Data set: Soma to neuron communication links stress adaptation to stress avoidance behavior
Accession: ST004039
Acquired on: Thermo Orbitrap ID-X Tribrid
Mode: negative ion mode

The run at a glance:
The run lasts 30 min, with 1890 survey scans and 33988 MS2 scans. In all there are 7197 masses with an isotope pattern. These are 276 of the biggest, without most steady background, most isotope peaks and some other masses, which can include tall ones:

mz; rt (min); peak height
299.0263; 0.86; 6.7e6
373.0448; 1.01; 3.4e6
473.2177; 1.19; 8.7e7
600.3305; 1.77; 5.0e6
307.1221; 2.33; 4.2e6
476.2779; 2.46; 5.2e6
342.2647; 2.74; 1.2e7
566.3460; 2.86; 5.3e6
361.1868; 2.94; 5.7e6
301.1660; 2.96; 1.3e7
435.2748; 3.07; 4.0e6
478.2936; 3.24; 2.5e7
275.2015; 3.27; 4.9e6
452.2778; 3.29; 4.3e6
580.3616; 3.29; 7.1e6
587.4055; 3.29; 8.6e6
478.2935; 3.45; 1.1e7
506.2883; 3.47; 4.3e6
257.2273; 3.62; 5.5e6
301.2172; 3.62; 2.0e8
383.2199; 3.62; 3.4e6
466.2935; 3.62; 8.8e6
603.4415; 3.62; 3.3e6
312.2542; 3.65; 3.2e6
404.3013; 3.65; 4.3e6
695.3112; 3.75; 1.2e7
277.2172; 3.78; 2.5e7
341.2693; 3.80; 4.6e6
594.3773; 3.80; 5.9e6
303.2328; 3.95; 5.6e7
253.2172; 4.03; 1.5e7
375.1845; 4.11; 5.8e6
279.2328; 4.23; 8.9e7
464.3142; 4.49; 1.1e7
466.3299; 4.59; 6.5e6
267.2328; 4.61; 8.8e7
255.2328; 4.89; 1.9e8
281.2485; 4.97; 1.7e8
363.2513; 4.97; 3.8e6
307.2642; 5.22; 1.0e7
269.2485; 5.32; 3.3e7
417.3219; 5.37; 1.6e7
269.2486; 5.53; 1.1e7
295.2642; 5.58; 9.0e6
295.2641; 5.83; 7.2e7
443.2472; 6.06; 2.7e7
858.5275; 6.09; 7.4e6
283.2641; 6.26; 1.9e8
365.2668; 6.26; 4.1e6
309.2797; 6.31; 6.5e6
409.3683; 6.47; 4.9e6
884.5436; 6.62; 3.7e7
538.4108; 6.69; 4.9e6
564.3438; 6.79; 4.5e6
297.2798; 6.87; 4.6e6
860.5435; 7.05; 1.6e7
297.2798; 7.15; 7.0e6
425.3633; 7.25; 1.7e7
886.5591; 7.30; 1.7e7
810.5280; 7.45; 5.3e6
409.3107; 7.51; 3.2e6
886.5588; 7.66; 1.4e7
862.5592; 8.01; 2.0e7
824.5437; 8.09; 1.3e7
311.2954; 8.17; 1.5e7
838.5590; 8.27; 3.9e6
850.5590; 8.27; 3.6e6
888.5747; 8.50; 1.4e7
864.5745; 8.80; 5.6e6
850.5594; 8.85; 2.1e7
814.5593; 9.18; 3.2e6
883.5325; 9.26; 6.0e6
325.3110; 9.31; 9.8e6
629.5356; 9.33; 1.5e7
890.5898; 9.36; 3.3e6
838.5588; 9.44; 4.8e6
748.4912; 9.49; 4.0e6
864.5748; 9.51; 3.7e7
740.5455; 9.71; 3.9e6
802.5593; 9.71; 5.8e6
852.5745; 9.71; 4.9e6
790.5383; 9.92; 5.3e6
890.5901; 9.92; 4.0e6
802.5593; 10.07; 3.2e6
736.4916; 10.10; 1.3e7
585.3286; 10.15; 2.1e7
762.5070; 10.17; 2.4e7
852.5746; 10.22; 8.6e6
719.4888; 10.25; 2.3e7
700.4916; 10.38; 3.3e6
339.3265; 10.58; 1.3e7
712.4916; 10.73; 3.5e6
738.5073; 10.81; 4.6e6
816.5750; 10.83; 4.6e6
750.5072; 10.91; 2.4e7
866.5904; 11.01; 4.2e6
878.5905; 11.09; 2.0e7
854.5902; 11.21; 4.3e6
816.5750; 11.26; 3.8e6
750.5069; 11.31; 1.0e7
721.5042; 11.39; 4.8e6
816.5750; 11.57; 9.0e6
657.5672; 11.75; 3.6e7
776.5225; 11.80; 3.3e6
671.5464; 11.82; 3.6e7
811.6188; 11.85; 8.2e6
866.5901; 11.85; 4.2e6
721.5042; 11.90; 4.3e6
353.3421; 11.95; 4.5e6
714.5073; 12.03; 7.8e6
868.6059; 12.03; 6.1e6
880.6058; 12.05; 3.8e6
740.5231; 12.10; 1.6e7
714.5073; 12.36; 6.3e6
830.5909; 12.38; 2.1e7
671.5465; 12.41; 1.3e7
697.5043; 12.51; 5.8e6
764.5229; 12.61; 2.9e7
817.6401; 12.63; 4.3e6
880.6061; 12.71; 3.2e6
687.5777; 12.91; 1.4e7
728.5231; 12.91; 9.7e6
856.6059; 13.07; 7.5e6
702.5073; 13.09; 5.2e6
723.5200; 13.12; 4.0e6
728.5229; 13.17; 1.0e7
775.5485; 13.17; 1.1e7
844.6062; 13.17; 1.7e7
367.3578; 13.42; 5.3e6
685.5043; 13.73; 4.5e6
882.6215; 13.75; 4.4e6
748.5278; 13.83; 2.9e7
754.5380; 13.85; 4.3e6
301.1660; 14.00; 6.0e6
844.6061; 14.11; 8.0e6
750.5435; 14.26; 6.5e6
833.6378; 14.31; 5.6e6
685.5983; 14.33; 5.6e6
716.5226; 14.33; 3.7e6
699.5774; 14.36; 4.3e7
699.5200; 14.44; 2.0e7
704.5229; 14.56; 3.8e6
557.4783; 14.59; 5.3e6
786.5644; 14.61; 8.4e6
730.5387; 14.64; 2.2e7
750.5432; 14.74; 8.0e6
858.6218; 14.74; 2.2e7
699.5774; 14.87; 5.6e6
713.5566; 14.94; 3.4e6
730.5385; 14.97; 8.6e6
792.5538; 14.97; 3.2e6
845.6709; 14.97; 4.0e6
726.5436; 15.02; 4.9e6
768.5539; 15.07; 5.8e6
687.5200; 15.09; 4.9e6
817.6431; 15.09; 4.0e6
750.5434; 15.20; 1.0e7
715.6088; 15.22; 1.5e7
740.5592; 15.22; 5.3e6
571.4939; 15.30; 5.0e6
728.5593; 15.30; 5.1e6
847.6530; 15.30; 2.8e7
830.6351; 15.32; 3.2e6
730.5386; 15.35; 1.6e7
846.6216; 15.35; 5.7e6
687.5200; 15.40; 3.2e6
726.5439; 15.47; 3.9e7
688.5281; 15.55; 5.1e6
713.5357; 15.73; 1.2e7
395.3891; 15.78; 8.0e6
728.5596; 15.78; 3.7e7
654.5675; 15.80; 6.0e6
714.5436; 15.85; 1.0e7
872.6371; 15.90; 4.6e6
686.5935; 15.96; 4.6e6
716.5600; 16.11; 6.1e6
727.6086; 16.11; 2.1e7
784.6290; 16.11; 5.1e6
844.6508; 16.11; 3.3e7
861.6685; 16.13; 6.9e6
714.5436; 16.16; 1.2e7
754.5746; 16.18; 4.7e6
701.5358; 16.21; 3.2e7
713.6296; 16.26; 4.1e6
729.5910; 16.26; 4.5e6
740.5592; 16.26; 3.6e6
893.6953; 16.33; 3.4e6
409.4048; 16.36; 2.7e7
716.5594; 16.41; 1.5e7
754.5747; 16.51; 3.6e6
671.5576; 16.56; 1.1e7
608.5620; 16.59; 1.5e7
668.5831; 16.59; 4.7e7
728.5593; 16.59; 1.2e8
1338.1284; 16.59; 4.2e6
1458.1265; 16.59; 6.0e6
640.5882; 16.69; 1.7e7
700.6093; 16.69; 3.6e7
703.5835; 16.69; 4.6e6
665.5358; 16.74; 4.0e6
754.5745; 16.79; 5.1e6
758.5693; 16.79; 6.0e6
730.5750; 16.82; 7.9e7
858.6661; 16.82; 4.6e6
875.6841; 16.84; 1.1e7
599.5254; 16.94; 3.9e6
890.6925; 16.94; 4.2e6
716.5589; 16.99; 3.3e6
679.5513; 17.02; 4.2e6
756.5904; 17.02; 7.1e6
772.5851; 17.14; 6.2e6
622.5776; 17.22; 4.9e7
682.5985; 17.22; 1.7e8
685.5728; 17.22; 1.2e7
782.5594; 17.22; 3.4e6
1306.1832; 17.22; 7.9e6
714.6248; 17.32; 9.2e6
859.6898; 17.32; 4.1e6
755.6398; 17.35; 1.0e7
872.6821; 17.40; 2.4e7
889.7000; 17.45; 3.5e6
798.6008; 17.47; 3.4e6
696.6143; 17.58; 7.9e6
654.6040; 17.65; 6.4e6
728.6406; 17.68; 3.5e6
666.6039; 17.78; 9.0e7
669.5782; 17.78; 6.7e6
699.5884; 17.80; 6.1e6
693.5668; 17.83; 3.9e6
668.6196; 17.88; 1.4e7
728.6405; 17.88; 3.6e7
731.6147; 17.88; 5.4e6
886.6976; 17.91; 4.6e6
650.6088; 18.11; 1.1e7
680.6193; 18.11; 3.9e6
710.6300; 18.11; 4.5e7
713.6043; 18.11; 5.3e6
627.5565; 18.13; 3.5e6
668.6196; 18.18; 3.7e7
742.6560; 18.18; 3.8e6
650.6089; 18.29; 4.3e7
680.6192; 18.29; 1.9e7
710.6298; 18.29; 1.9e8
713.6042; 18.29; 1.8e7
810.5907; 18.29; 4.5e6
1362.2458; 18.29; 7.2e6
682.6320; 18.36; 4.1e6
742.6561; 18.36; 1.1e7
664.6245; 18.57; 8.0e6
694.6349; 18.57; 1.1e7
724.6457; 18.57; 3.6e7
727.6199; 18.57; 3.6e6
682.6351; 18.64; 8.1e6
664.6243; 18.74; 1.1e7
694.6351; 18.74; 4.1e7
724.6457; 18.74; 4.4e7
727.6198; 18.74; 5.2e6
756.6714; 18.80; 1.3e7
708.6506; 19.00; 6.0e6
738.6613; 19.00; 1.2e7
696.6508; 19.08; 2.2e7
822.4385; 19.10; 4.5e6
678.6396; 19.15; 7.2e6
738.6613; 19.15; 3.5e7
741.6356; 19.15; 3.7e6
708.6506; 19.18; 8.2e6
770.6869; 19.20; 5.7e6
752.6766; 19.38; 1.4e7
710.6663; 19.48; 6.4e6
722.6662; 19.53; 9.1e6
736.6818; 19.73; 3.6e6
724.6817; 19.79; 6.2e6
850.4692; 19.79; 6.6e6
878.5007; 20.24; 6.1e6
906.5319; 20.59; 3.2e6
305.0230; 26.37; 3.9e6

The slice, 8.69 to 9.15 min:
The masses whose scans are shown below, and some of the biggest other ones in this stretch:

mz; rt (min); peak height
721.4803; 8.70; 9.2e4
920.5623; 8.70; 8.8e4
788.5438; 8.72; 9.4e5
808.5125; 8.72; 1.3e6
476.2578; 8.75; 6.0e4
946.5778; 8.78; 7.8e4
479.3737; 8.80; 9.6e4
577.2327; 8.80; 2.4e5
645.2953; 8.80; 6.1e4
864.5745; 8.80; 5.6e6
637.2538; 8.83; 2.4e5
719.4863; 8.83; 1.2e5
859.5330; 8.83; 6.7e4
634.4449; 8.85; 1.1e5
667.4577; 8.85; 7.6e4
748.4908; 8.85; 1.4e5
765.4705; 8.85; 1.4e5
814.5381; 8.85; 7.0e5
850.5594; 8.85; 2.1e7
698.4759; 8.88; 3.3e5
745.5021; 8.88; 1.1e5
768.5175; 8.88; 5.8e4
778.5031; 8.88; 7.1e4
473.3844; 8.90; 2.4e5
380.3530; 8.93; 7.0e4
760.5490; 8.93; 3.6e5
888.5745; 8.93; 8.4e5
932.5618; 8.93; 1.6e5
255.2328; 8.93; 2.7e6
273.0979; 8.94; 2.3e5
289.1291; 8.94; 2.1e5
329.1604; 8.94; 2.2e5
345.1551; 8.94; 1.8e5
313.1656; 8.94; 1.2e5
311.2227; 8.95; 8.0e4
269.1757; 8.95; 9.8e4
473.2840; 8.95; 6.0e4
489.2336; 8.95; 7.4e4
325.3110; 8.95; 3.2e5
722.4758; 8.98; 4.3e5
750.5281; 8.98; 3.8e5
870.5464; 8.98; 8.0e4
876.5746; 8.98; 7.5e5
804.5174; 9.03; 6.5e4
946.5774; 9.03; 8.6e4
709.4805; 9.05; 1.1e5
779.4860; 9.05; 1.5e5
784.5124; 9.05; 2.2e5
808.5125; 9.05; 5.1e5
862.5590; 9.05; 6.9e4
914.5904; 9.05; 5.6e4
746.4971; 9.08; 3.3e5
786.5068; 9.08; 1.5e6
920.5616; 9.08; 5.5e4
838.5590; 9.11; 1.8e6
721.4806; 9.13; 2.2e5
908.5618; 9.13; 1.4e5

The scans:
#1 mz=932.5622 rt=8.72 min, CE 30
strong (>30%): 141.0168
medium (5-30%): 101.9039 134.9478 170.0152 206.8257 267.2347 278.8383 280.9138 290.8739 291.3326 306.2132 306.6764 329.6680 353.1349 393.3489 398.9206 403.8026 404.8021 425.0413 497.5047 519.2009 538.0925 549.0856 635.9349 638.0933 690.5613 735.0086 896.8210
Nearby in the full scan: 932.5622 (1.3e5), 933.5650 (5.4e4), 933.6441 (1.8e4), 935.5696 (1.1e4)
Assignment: Ion formula probably C49H84NNaO12P-. This ion alone may not settle the call.
Peak assignments:
134.9478 C2O5P-
141.0168 C4H6NaO4-
353.1349 C12H27NaO8P-
519.2009 C23H36O11P-

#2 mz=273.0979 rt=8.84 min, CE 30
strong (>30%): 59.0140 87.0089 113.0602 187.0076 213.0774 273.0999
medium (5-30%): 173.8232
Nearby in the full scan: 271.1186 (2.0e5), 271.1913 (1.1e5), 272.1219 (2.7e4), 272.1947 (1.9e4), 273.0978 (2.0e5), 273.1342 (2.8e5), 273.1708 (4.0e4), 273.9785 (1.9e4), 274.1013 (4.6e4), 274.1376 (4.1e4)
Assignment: Losses from the precursor: C2H4O2 to 213.0774. Formula candidates: C12H17O7-, score 0.80. If right, neutral C12H18O7, [M-H]-. Assuming C12H17O7-: assigned ions: 213.0774 C10H13O5-, 113.0602 C6H9O2-, 87.0089 C3H3O3-, 59.0140 C2H3O2-. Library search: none. The spectrum may be mixed.

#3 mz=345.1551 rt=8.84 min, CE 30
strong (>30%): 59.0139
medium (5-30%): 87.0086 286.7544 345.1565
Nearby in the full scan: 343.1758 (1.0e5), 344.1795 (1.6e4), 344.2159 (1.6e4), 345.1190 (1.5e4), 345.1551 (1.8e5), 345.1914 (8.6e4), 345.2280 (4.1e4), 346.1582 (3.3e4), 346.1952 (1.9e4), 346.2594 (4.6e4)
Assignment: The ion is C16H25O8-.
Peak assignments:
59.0139 C2H3O2-
87.0086 C3H3O3-
345.1565 C16H25O8- precursor

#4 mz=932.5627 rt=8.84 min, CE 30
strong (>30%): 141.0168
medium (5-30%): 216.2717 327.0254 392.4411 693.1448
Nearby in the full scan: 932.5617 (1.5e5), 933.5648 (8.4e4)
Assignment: Ion formula probably C49H84NNaO12P-. This ion alone may not settle the call.
Peak assignments:
141.0168 C4H6NaO4-
327.0254 C11H13NaO8P-

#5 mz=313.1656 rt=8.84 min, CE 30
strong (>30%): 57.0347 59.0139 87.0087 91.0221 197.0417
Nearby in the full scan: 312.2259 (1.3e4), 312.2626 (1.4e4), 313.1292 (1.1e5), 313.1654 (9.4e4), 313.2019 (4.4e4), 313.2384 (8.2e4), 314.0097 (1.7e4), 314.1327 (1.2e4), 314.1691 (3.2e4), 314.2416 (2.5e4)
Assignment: Ion formula probably C16H25O6-. A better scan would help confirm this. The spectrum may be mixed.
Peak assignments:
57.0347 C3H5O-
59.0139 C2H3O2-
87.0087 C3H3O3-

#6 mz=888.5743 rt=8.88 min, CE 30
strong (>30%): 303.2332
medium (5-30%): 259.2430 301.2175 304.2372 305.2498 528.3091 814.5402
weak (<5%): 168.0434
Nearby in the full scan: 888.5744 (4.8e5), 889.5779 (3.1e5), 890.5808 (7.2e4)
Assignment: Lipid: PC 20:4_20:4 (C48H80NO8P, [M+CH3COO]-). Chain lengths come from the fragments; sn-positions and double-bond positions are open.
Peak assignments:
168.0434 C4H11NO4P-
259.2430 C19H31-
301.2175 C20H29O2-
303.2332 C20H31O2-
528.3091 C27H47NO7P-
814.5402 C47H77NO8P- loss of C3H6O2

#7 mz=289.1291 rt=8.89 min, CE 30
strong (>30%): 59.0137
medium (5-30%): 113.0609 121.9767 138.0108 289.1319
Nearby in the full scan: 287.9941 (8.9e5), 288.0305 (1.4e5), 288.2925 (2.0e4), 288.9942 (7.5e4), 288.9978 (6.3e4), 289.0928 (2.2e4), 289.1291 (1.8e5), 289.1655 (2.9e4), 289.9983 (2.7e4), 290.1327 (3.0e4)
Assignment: Ion formula probably C13H21O7-. The spectrum may be mixed.
Peak assignments:
59.0137 C2H3O2-
113.0609 C6H9O2-
289.1319 C13H21O7- precursor

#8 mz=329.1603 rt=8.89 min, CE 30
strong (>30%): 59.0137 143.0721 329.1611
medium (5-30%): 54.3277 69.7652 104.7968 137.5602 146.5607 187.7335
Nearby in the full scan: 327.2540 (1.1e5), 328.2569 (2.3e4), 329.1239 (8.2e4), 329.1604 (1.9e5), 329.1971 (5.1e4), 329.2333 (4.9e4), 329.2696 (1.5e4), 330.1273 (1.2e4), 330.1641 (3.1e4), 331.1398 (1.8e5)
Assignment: Ion formula probably C16H25O7-. A better scan would help confirm this. The spectrum may be mixed.
Peak assignments:
59.0137 C2H3O2-
143.0721 C7H11O3-
329.1611 C16H25O7- precursor

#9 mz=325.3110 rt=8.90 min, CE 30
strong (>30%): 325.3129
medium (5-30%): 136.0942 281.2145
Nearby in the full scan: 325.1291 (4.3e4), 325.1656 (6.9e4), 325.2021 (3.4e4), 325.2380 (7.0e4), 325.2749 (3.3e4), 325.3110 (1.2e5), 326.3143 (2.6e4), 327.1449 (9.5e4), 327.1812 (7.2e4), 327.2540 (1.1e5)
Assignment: The ion is C21H41O2-. A better scan would help confirm this. The spectrum may be mixed.

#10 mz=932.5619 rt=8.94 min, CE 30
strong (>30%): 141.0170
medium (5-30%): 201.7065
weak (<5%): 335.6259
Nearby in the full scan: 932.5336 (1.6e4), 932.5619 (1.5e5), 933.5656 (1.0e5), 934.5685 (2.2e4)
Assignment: Ion formula probably C49H84NNaO12P-. This ion alone may not settle the call.
Peak assignments:
141.0170 C4H6NaO4-

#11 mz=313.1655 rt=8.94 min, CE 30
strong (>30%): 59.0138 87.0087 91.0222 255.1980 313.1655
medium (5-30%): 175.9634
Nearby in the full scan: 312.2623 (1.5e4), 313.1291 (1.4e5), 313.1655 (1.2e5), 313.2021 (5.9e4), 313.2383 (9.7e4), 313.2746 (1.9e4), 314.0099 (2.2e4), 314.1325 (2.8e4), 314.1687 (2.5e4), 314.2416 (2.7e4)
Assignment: Ion formula probably C16H25O6-. A better scan would help confirm this. The spectrum may be mixed.
Peak assignments:
59.0138 C2H3O2-
87.0087 C3H3O3-
313.1655 C16H25O6- precursor

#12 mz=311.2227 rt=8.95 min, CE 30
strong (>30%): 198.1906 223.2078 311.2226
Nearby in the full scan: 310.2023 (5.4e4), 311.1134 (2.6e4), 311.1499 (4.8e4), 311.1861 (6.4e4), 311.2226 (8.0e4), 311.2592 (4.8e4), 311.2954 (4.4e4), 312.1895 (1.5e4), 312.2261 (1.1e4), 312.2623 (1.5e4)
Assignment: The ion is C18H31O4-. A better scan would help confirm this. The spectrum may be mixed.

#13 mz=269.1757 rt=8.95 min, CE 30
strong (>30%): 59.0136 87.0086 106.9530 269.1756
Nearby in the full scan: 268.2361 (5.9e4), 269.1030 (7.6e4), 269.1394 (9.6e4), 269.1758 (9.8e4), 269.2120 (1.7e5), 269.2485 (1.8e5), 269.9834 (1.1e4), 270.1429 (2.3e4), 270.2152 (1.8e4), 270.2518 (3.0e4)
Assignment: Ion formula probably C15H25O4-. The spectrum may be mixed.
Peak assignments:
59.0136 C2H3O2-
87.0086 C3H3O3-
269.1756 C15H25O4- precursor

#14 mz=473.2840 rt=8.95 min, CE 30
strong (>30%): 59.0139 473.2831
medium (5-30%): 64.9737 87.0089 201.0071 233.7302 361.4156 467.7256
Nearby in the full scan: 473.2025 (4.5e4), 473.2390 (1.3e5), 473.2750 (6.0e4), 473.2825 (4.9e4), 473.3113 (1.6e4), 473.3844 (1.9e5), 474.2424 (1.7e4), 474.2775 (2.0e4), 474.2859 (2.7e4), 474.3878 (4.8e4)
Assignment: No formula scored well. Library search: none. The spectrum may be mixed.

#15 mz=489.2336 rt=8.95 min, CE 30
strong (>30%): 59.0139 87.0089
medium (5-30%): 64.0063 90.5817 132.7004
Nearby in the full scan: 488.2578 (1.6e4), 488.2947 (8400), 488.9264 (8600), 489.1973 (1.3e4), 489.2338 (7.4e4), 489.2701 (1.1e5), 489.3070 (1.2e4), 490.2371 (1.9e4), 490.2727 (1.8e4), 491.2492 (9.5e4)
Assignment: Ion formula probably C23H37O11-. A better scan would help confirm this. The spectrum may be mixed.
Peak assignments:
59.0139 C2H3O2-
87.0089 C3H3O3-

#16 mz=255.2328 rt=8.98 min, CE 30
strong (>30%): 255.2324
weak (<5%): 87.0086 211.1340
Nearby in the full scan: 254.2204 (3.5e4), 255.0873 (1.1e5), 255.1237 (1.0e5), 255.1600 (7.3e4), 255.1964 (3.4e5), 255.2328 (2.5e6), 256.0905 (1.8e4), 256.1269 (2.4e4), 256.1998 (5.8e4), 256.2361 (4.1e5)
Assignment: Ion formula probably C16H31O2-. A better scan would help confirm this.

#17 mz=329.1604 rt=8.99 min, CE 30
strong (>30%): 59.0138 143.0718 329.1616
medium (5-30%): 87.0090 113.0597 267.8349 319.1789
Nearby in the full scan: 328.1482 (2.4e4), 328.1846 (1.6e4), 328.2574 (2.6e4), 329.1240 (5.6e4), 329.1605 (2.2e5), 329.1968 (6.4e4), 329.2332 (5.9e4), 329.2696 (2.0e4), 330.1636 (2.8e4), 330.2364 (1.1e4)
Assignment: Ion formula probably C16H25O7-. A better scan would help confirm this.
Peak assignments:
59.0138 C2H3O2-
87.0090 C3H3O3-
143.0718 C7H11O3-
329.1616 C16H25O7- precursor

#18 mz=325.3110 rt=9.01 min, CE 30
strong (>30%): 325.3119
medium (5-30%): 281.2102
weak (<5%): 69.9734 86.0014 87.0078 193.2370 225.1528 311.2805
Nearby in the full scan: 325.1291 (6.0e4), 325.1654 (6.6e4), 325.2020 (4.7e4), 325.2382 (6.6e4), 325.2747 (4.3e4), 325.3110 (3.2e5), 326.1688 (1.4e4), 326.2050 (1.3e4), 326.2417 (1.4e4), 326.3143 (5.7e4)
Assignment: The ion is C21H41O2-. A better scan would help confirm this.

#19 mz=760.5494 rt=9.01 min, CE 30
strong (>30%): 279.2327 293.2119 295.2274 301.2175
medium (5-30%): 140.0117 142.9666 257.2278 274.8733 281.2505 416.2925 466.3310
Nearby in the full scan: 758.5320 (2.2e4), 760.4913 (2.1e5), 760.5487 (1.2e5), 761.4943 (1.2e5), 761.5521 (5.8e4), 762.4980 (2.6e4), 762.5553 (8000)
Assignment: Tentatively the lipid PE O-36:2;O2 (C41H80NO9P, [M-H]-). The spectrum may be mixed.
Peak assignments:
140.0117 C2H7NO4P-
257.2278 C19H29-
279.2327 C18H31O2-
293.2119 C18H29O3-
295.2274 C18H31O3-
301.2175 C20H29O2-
416.2925 C22H43NO4P-
466.3310 C23H49NO6P-

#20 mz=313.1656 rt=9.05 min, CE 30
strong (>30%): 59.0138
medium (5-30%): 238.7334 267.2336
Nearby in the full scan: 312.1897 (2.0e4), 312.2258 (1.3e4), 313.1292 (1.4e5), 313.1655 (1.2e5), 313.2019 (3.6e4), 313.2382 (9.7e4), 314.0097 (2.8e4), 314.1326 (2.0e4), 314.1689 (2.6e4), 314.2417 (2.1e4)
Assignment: Ion formula probably C16H25O6-. The spectrum may be mixed.
Peak assignments:
59.0138 C2H3O2-

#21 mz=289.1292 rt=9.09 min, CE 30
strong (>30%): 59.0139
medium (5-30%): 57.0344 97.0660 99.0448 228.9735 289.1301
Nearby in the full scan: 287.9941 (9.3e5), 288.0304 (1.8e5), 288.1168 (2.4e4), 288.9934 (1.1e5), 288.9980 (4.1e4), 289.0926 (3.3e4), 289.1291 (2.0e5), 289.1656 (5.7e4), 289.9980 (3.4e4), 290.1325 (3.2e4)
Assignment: The ion is C13H21O7-. A better scan would help confirm this. The spectrum may be mixed.
Peak assignments:
57.0344 C3H5O-
59.0139 C2H3O2-
97.0660 C6H9O-
99.0448 C5H7O2-
289.1301 C13H21O7- precursor

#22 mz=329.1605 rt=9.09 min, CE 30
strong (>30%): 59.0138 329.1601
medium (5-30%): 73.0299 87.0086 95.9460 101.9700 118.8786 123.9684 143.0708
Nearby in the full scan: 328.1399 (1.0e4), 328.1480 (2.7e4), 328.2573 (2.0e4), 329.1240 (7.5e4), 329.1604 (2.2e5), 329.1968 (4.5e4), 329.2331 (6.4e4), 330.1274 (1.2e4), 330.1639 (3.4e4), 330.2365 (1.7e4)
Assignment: Ion formula probably C16H25O7-. A better scan would help confirm this.
Peak assignments:
59.0138 C2H3O2-
73.0299 C3H5O2-
87.0086 C3H3O3-
143.0708 C7H11O3-
329.1601 C16H25O7- precursor

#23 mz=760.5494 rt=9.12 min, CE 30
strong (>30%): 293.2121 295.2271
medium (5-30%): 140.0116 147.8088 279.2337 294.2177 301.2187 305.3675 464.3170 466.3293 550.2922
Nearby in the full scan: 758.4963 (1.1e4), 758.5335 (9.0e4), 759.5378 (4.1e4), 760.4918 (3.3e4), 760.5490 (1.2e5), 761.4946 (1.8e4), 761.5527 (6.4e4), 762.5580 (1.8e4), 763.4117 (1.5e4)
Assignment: Ion C41H79NO9P-, likely [M-H]- of C41H80NO9P; structure open. Likely class: Glycerophospholipids.
Peak assignments:
140.0116 C2H7NO4P-
279.2337 C18H31O2-
293.2121 C18H29O3-
295.2271 C18H31O3-
466.3293 C23H49NO6P-

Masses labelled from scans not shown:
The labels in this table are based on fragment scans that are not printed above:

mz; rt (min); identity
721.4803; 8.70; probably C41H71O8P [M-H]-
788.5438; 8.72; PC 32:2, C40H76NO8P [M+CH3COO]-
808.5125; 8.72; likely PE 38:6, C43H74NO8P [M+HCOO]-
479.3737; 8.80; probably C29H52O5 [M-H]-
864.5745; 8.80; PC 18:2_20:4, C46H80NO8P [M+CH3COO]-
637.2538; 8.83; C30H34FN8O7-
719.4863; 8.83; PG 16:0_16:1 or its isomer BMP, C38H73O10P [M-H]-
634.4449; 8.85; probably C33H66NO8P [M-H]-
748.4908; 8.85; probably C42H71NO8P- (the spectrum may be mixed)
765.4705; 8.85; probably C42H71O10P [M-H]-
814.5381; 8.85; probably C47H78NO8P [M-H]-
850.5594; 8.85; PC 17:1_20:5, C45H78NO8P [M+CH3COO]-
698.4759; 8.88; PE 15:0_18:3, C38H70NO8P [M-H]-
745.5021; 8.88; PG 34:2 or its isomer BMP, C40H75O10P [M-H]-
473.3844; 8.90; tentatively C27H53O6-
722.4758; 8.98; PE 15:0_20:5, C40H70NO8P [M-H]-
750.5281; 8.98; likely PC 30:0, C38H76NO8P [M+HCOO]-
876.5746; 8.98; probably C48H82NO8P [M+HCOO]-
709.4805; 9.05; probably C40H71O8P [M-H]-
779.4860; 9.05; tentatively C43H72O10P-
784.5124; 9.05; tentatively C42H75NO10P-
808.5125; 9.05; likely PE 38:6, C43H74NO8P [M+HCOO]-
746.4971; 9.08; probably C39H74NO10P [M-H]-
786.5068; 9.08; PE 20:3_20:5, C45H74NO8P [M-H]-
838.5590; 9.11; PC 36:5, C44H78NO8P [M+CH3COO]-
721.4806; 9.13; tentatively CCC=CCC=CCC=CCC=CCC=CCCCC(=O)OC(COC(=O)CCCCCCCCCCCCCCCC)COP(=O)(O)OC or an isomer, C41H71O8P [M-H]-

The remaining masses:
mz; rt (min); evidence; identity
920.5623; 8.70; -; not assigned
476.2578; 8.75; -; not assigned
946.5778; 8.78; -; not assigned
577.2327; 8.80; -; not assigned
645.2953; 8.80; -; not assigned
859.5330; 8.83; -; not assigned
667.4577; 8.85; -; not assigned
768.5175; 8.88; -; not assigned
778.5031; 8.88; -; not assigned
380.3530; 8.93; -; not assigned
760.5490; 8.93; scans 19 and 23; tentatively PE O-36:2;O2, C41H80NO9P [M-H]- (the spectrum may be mixed)
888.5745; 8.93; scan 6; PC 20:4_20:4, C48H80NO8P [M+CH3COO]-
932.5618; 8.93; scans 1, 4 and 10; tentatively C49H84NNaO12P-
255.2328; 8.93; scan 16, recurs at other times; tentatively C16H31O2- (perhaps background, or a peak's tail)
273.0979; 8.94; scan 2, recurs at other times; not assigned (perhaps background, or a peak's tail)
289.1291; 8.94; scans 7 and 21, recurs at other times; tentatively C13H21O7- (the spectrum may be mixed) (perhaps background, or a peak's tail)
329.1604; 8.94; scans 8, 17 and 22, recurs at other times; tentatively C16H25O7- (the spectrum may be mixed) (perhaps background, or a peak's tail)
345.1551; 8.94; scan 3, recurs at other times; C16H25O8- (perhaps background, or a peak's tail)
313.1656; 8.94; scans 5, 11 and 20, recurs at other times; tentatively C16H25O6- (the spectrum may be mixed) (perhaps background, or a peak's tail)
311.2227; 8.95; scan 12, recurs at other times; probably C18H31O4- (the spectrum may be mixed) (perhaps background, or a peak's tail)
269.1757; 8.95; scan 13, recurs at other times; tentatively C15H25O4- (the spectrum may be mixed) (perhaps background, or a peak's tail)
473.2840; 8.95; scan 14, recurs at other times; not assigned (perhaps background, or a peak's tail)
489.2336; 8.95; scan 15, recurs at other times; tentatively C23H37O11- (the spectrum may be mixed) (perhaps background, or a peak's tail)
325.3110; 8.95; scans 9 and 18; probably C21H41O2- (the spectrum may be mixed)
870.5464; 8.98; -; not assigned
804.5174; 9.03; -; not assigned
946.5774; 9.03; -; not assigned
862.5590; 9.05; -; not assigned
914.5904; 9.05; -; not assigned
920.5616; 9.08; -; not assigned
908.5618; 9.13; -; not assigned